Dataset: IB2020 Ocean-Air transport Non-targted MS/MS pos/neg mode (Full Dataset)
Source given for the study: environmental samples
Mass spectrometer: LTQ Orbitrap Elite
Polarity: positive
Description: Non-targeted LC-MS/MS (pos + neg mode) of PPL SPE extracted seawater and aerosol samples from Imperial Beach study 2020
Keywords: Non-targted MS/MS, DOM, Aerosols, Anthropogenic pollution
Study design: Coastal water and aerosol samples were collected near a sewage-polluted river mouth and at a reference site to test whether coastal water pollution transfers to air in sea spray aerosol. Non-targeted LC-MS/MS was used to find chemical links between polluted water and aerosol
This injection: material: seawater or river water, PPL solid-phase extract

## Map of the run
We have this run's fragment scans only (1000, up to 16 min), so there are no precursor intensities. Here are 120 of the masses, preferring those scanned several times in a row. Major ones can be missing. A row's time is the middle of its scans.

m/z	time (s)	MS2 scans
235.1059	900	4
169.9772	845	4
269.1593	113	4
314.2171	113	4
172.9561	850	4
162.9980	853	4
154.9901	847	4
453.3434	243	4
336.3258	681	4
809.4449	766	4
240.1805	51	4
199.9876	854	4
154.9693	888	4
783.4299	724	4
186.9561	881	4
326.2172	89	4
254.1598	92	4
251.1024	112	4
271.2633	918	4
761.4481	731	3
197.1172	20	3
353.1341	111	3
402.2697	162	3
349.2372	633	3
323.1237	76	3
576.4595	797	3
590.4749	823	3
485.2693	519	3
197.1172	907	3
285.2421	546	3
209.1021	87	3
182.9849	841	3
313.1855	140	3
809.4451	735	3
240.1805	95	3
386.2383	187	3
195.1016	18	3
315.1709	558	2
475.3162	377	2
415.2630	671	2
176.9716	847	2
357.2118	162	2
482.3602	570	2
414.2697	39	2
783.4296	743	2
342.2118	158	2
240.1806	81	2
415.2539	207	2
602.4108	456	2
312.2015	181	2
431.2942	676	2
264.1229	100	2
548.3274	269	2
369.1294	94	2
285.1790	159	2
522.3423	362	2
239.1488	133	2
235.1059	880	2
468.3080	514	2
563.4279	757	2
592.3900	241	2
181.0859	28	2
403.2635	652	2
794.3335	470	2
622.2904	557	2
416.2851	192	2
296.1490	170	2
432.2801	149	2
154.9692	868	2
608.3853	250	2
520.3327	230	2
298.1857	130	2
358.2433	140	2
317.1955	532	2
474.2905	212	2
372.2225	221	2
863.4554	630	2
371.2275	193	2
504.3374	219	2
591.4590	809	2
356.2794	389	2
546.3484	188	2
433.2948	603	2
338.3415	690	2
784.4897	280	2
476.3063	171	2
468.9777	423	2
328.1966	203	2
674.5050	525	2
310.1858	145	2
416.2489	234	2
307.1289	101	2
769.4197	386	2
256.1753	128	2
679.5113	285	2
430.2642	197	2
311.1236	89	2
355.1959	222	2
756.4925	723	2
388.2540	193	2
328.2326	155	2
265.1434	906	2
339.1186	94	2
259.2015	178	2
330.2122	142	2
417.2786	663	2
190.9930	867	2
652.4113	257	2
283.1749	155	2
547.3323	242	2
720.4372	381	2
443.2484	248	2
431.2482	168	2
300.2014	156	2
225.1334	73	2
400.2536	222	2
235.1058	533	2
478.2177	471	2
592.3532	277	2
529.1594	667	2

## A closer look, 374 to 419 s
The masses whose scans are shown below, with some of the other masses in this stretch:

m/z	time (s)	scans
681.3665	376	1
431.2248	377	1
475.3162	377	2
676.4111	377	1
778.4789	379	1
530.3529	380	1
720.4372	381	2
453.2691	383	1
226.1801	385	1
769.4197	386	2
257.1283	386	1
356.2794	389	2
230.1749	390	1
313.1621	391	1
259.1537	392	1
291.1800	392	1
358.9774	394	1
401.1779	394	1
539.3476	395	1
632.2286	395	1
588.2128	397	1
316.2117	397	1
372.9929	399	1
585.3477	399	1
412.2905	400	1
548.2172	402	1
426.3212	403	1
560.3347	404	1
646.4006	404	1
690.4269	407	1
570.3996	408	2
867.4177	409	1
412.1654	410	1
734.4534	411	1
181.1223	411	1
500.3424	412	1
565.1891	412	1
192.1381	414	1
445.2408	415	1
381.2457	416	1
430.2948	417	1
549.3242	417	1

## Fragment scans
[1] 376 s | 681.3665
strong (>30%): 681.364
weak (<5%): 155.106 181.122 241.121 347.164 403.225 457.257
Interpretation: Ion formula C30H58NaO15+; adduct and structure open. This ion alone may not settle the call.

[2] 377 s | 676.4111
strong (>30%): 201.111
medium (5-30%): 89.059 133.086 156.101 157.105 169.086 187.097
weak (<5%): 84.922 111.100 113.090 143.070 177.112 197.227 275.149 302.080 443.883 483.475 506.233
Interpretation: Ion formula C30H62NO15+; adduct and structure open.
Fragment ions:
- 89.059: C4H9O2+
- 133.086: C6H13O3+
- 143.070: C7H11O3+
- 156.101: C8H14NO2+
- 169.086: C9H13O3+
- 201.111: C10H17O4+

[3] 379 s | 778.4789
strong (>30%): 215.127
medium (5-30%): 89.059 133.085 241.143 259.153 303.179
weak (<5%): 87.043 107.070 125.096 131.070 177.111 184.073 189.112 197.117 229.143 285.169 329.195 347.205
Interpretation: C35H72NO17+; most likely C35H68O17 as [M+NH4]+. No structure assigned.
Candidates for C35H68O17 [M+NH4]+, with the chance of each:
- O=C(O)CCCCCCCC(=O)OCCOCCOCCOCCOCCOCCOCCOCCOCCOCCOCCOCCOCCO (in silico) (0.22)
- something else (0.78)
Fragment ions:
- 89.059: C4H9O2+
- 133.085: C6H13O3+
- 215.127: C11H19O4+
- 241.143: C13H21O4+
- 259.153: C13H23O5+
- 303.179: C15H27O6+
- 347.205: C17H31O7+

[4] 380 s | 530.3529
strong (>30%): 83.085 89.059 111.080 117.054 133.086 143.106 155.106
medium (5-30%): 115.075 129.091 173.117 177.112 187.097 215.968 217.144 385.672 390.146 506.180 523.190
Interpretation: C24H52NO11+; most likely C24H48O11 as [M+NH4]+. No structure assigned.
Fragment ions:
- 83.085: C6H11+
- 89.059: C4H9O2+
- 111.080: C7H11O+
- 115.075: C6H11O2+
- 117.054: C5H9O3+
- 129.091: C7H13O2+
- 133.086: C6H13O3+
- 143.106: C8H15O2+
- 155.106: C9H15O2+
- 173.117: C9H17O3+
- 177.112: C8H17O4+
- 187.097: C9H15O4+

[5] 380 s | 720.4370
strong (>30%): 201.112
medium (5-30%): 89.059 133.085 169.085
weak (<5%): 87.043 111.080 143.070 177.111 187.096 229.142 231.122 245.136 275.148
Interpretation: C32H66NO16+; most likely C32H62O16 as [M+NH4]+. No structure assigned.
Candidates for C32H62O16 [M+NH4]+, with the chance of each:
- COC(=O)CCCCCC(=O)OCCOCCOCCOCCOCCOCCOCCOCCOCCOCCOCCOCCO (in silico) (0.14)
- O=C(O)CCCCCCC(=O)OCCOCCOCCOCCOCCOCCOCCOCCOCCOCCOCCOCCO (in silico) (0.04)
- something else (0.82)
Fragment ions:
- 89.059: C4H9O2+
- 133.085: C6H13O3+
- 169.085: C9H13O3+
- 201.112: C10H17O4+

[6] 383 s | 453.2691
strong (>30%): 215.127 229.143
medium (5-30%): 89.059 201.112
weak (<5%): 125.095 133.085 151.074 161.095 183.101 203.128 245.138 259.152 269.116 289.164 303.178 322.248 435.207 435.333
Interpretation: Ranked ion formulas (unconfirmed): C21H41O10+, score 0.84. If right, neutral C21H40O10, [M+H]+. Assuming C21H41O10+: assigned product ions: 229.143 C12H21O4+, 215.127 C11H19O4+, 201.112 C10H17O4+, 89.059 C4H9O2+.

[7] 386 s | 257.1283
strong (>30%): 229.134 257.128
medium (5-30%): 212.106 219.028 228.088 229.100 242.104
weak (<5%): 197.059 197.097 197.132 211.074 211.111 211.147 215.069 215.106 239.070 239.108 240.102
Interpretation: Ion formula C15H17N2O2+; adduct and structure open.

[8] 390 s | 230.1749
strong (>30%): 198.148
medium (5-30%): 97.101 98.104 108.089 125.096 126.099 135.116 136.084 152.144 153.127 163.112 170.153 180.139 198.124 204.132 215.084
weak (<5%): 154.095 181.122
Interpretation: Ion formula probably C12H24NO3+.
Fragment ions:
- 97.101: C7H13+
- 125.096: C8H13O+
- 135.116: C10H15+
- 152.144: C10H18N+ (C2H6O3 lost)
- 153.127: C10H17O+ (C2H7NO2 lost)
- 163.112: C11H15O+
- 170.153: C10H20NO+ (C2H4O2 lost)
- 198.148: C11H20NO2+ (CH4O lost)

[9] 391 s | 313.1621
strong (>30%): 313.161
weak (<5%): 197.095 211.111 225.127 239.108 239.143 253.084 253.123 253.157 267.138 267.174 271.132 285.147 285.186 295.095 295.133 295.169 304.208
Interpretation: Ion formula probably C14H26NaO6+. This ion alone may not settle the call.

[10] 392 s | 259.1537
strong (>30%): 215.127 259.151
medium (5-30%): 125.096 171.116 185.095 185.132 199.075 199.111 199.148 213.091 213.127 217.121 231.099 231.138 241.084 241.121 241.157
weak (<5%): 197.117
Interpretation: Ion formula probably C13H23O5+. A better scan would help confirm this.

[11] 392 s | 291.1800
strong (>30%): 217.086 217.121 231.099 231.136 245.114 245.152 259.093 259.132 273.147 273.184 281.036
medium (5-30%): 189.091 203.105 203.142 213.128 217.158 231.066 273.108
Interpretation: Ion formula C14H27O6+; adduct and structure open. A better scan would help confirm this.

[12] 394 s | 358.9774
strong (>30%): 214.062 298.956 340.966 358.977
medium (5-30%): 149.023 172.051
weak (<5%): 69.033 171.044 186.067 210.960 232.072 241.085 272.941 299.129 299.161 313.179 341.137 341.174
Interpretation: Mass differences fit H2O to 340.966, C2H4O2 to 298.956.

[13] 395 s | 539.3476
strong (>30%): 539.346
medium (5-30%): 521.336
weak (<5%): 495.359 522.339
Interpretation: C32H47N2O5+; most likely C32H46N2O5 as [M+H]+. No structure assigned.
Fragment ions:
- 521.336: C32H45N2O4+ (H2O lost)
- 539.346: C32H47N2O5+ precursor

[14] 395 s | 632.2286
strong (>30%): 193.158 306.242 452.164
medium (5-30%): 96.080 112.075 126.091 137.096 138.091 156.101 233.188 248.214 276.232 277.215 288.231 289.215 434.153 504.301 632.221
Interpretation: Mass differences fit C6H12O6 to 452.164. Low-mass fragments fit 156.101 C8H14NO2+, 138.091 C8H12NO+, 137.096 C9H13O+, 126.091 C7H12NO+, 112.075 C6H10NO+, 96.080 C6H10N+. Ranked ion formulas (unconfirmed): C38H34NO8+, score 0.28.

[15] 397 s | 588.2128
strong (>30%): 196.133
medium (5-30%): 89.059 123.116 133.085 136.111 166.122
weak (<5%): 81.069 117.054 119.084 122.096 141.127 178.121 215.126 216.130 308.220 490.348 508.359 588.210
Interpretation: Precursor ion composition C22H38NO17+; no structure assigned.
Fragment ions:
- 89.059: C4H9O2+
- 122.096: C8H12N+
- 123.116: C9H15+
- 133.085: C6H13O3+
- 136.111: C9H14N+
- 166.122: C10H16NO+
- 196.133: C11H18NO2+
- 308.220: C18H30NO3+
- 588.210: C22H38NO17+ precursor

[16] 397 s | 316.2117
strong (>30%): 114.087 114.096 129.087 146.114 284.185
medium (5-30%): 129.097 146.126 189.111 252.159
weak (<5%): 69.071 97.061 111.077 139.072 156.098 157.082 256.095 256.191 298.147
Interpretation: Ion formula probably C16H30NO5+. This ion alone may not settle the call.

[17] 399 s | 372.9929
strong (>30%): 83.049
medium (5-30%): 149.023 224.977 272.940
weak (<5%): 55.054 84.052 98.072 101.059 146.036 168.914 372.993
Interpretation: Low-mass fragments fit 83.049 C5H7O+. Ranked ion formulas (unconfirmed): C11H11NaO11P+, score 0.49.

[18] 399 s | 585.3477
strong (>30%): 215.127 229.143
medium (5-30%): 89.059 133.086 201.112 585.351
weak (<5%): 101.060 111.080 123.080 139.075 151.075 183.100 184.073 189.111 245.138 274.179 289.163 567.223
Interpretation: Ion formula probably C27H53O13+. This ion alone may not settle the call.
Fragment ions:
- 89.059: C4H9O2+
- 133.086: C6H13O3+
- 201.112: C10H17O4+
- 215.127: C11H19O4+
- 229.143: C12H21O4+
- 585.351: C27H53O13+ precursor

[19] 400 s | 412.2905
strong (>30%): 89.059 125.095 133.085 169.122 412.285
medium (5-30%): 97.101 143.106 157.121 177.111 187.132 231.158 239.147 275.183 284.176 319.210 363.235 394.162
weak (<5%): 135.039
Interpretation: Ranked ion formulas (unconfirmed): C19H42NO8+, score 0.60. Assuming C19H42NO8+: assigned product ions: 363.235 C18H35O7+, 319.210 C16H31O6+, 239.147 C10H23O6+, 187.132 C10H19O3+, 177.111 C8H17O4+, 169.122 C10H17O2+, 157.121 C9H17O2+, 143.106 C8H15O2+, 133.085 C6H13O3+, 125.095 C8H13O+, 97.101 C7H13+, 89.059 C4H9O2+.

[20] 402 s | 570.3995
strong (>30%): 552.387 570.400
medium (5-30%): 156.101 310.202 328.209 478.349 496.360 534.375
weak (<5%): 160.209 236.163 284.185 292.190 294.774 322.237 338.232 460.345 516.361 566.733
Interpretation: C31H56NO8+; most likely C31H55NO8 as [M+H]+. No structure assigned.
Fragment ions:
- 156.101: C8H14NO2+
- 236.163: C14H22NO2+
- 284.185: C15H26NO4+
- 292.190: C17H26NO3+
- 322.237: C19H32NO3+
- 338.232: C19H32NO4+
- 496.360: C28H50NO6+ (C3H6O2 lost)
- 534.375: C31H52NO6+ (2 H2O lost)
- 552.387: C31H54NO7+ (H2O lost)
- 570.400: C31H56NO8+ precursor

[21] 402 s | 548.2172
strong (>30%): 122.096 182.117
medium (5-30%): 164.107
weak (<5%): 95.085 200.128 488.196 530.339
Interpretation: Low-mass fragments fit 164.107 C10H14NO+, 122.096 C8H12N+. Ranked ion formulas (unconfirmed): C24H40NO9P2+, score 0.47; C20H38NO16+, score 0.41.

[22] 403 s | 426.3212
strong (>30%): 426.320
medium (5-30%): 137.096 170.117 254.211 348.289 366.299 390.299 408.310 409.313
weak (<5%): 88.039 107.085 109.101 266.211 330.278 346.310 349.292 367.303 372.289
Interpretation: C24H44NO5+; most likely C24H43NO5 as [M+H]+. No structure assigned.
Fragment ions:
- 88.039: C3H6NO2+
- 107.085: C8H11+
- 109.101: C8H13+
- 137.096: C9H13O+
- 170.117: C9H16NO2+
- 254.211: C15H28NO2+
- 266.211: C16H28NO2+
- 330.278: C22H36NO+
- 346.310: C23H40NO+ (CH4O4 lost)
- 348.289: C22H38NO2+ (C2H6O3 lost)
- 366.299: C22H40NO3+ (C2H4O2 lost)
- 372.289: C24H38NO2+ (3 H2O lost)
- 390.299: C24H40NO3+ (2 H2O lost)
- 408.310: C24H42NO4+ (H2O lost)
- 426.320: C24H44NO5+ precursor

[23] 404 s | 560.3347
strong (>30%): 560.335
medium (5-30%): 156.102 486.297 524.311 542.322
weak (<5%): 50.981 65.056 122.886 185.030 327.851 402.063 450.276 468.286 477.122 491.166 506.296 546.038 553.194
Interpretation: Mass differences fit H2O to 542.322, 2 H2O to 524.311. Ranked ion formulas (unconfirmed): C28H51NO8P+, score 0.82; C33H47NNaO5+, score 0.11. If right, neutral C28H50NO8P, [M+H]+. Assuming C28H51NO8P+: fragment formulas: 542.322 C28H49NO7P+, 524.311 C28H47NO6P+, 486.297 C25H45NO6P+, 468.286 C25H43NO5P+, 450.276 C25H41NO4P+, 156.102 C8H14NO2+.

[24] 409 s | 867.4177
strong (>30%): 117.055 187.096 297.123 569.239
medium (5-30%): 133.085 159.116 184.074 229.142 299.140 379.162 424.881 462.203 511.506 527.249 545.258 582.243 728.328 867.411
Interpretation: Low-mass fragments fit 159.116 C12H15+, 133.085 C6H13O3+, 117.055 C5H9O3+.

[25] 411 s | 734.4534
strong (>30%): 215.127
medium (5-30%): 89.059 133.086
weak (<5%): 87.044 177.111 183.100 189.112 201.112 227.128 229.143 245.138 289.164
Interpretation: C33H68NO16+; most likely C33H64O16 as [M+NH4]+. No structure assigned.
Fragment ions:
- 89.059: C4H9O2+
- 133.086: C6H13O3+
- 201.112: C10H17O4+
- 215.127: C11H19O4+

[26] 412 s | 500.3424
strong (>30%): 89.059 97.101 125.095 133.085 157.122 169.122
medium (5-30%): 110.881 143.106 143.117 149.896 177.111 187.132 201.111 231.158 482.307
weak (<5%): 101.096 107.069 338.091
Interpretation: C23H50NO10+; most likely C23H46O10 as [M+NH4]+. No structure assigned.
Candidates for C23H46O10 [M+NH4]+, with the chance of each:
- COC(=O)CCCCCCCOCCOCCOCCOCCOCCOCCOCCO (in silico) (0.15)
- something else (0.85)
Fragment ions:
- 89.059: C4H9O2+
- 97.101: C7H13+
- 101.096: C6H13O+
- 125.095: C8H13O+
- 133.085: C6H13O3+
- 143.106: C8H15O2+
- 157.122: C9H17O2+
- 169.122: C10H17O2+
- 177.111: C8H17O4+
- 187.132: C10H19O3+
- 201.111: C10H17O4+
- 231.158: C12H23O4+

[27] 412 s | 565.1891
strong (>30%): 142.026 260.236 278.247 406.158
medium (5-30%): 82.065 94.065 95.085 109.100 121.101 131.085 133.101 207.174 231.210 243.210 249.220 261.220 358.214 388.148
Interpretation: Low-mass fragments fit 133.101 C10H13+, 131.085 C10H11+, 121.101 C9H13+, 109.100 C8H13+, 95.085 C7H11+, 94.065 C6H8N+, 82.065 C5H8N+.

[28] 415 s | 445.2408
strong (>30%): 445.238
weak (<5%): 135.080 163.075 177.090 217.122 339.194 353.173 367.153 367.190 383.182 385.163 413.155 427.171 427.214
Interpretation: Ion formula probably C20H38NaO9+. This ion alone may not settle the call.

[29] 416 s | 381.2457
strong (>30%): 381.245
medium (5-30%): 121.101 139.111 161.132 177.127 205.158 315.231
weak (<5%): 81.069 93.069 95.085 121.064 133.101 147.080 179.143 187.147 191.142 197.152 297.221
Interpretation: Ranked ion formulas (unconfirmed): C22H37O3S+, score 0.75. Assuming C22H37O3S+: fragment formulas: 315.231 C21H31O2+, 297.221 C21H29O+, 205.158 C14H21O+, 197.152 C12H21O2+, 191.142 C13H19O+, 187.147 C14H19+, 179.143 C12H19O+, 177.127 C12H17O+, 161.132 C12H17+, 147.080 C10H11O+, 139.111 C9H15O+, 133.101 C10H13+, 121.101 C9H13+, 121.064 C8H9O+, 95.085 C7H11+, 93.069 C7H9+, 81.069 C6H9+.

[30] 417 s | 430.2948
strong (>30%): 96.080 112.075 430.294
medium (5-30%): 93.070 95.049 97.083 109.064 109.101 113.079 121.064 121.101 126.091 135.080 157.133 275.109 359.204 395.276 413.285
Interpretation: Ion formula C26H40NO4+; adduct and structure open.
Fragment ions:
- 93.070: C7H9+
- 95.049: C6H7O+
- 96.080: C6H10N+
- 109.064: C7H9O+
- 109.101: C8H13+
- 112.075: C6H10NO+
- 121.064: C8H9O+
- 121.101: C9H13+
- 126.091: C7H12NO+
- 135.080: C9H11O+
- 430.294: C26H40NO4+ precursor

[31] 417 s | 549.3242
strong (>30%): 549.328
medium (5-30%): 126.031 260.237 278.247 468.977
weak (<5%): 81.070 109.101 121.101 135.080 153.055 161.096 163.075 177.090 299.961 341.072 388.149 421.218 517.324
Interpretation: Low-mass fragments fit 135.080 C9H11O+, 121.101 C9H13+, 109.101 C8H13+, 81.070 C6H9+.

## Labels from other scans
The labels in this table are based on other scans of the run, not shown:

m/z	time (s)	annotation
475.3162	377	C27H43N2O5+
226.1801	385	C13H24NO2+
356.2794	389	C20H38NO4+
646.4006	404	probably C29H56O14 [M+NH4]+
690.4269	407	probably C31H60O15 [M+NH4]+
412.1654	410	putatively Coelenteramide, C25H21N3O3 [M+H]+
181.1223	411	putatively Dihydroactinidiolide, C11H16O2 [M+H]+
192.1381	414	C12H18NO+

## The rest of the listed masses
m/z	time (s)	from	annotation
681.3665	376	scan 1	probably C30H58NaO15+
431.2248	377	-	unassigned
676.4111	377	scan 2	C30H62NO15+
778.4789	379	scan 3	probably C35H68O17 [M+NH4]+
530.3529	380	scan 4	probably C24H48O11 [M+NH4]+
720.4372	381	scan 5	probably C32H62O16 [M+NH4]+
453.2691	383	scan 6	unassigned
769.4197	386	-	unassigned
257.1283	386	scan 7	probably C15H17N2O2+
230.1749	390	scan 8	tentatively C12H24NO3+
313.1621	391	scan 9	tentatively C14H26NaO6+
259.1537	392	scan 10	tentatively C13H23O5+
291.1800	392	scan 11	probably C14H27O6+
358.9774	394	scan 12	unassigned
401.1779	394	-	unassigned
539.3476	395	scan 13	probably C32H46N2O5 [M+H]+
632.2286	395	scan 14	unassigned
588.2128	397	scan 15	C22H38NO17+
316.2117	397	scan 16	tentatively C16H30NO5+
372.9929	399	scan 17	unassigned
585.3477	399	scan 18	tentatively C27H53O13+
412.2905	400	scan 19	unassigned
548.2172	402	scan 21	unassigned
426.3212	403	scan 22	probably C24H43NO5 [M+H]+
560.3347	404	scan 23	unassigned
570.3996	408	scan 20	probably C31H55NO8 [M+H]+
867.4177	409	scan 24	unassigned
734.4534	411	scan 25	probably C33H64O16 [M+NH4]+
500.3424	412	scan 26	probably C23H46O10 [M+NH4]+
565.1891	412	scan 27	unassigned
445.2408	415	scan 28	tentatively C20H38NaO9+
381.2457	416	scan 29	unassigned
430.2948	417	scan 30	C26H40NO4+
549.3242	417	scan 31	unassigned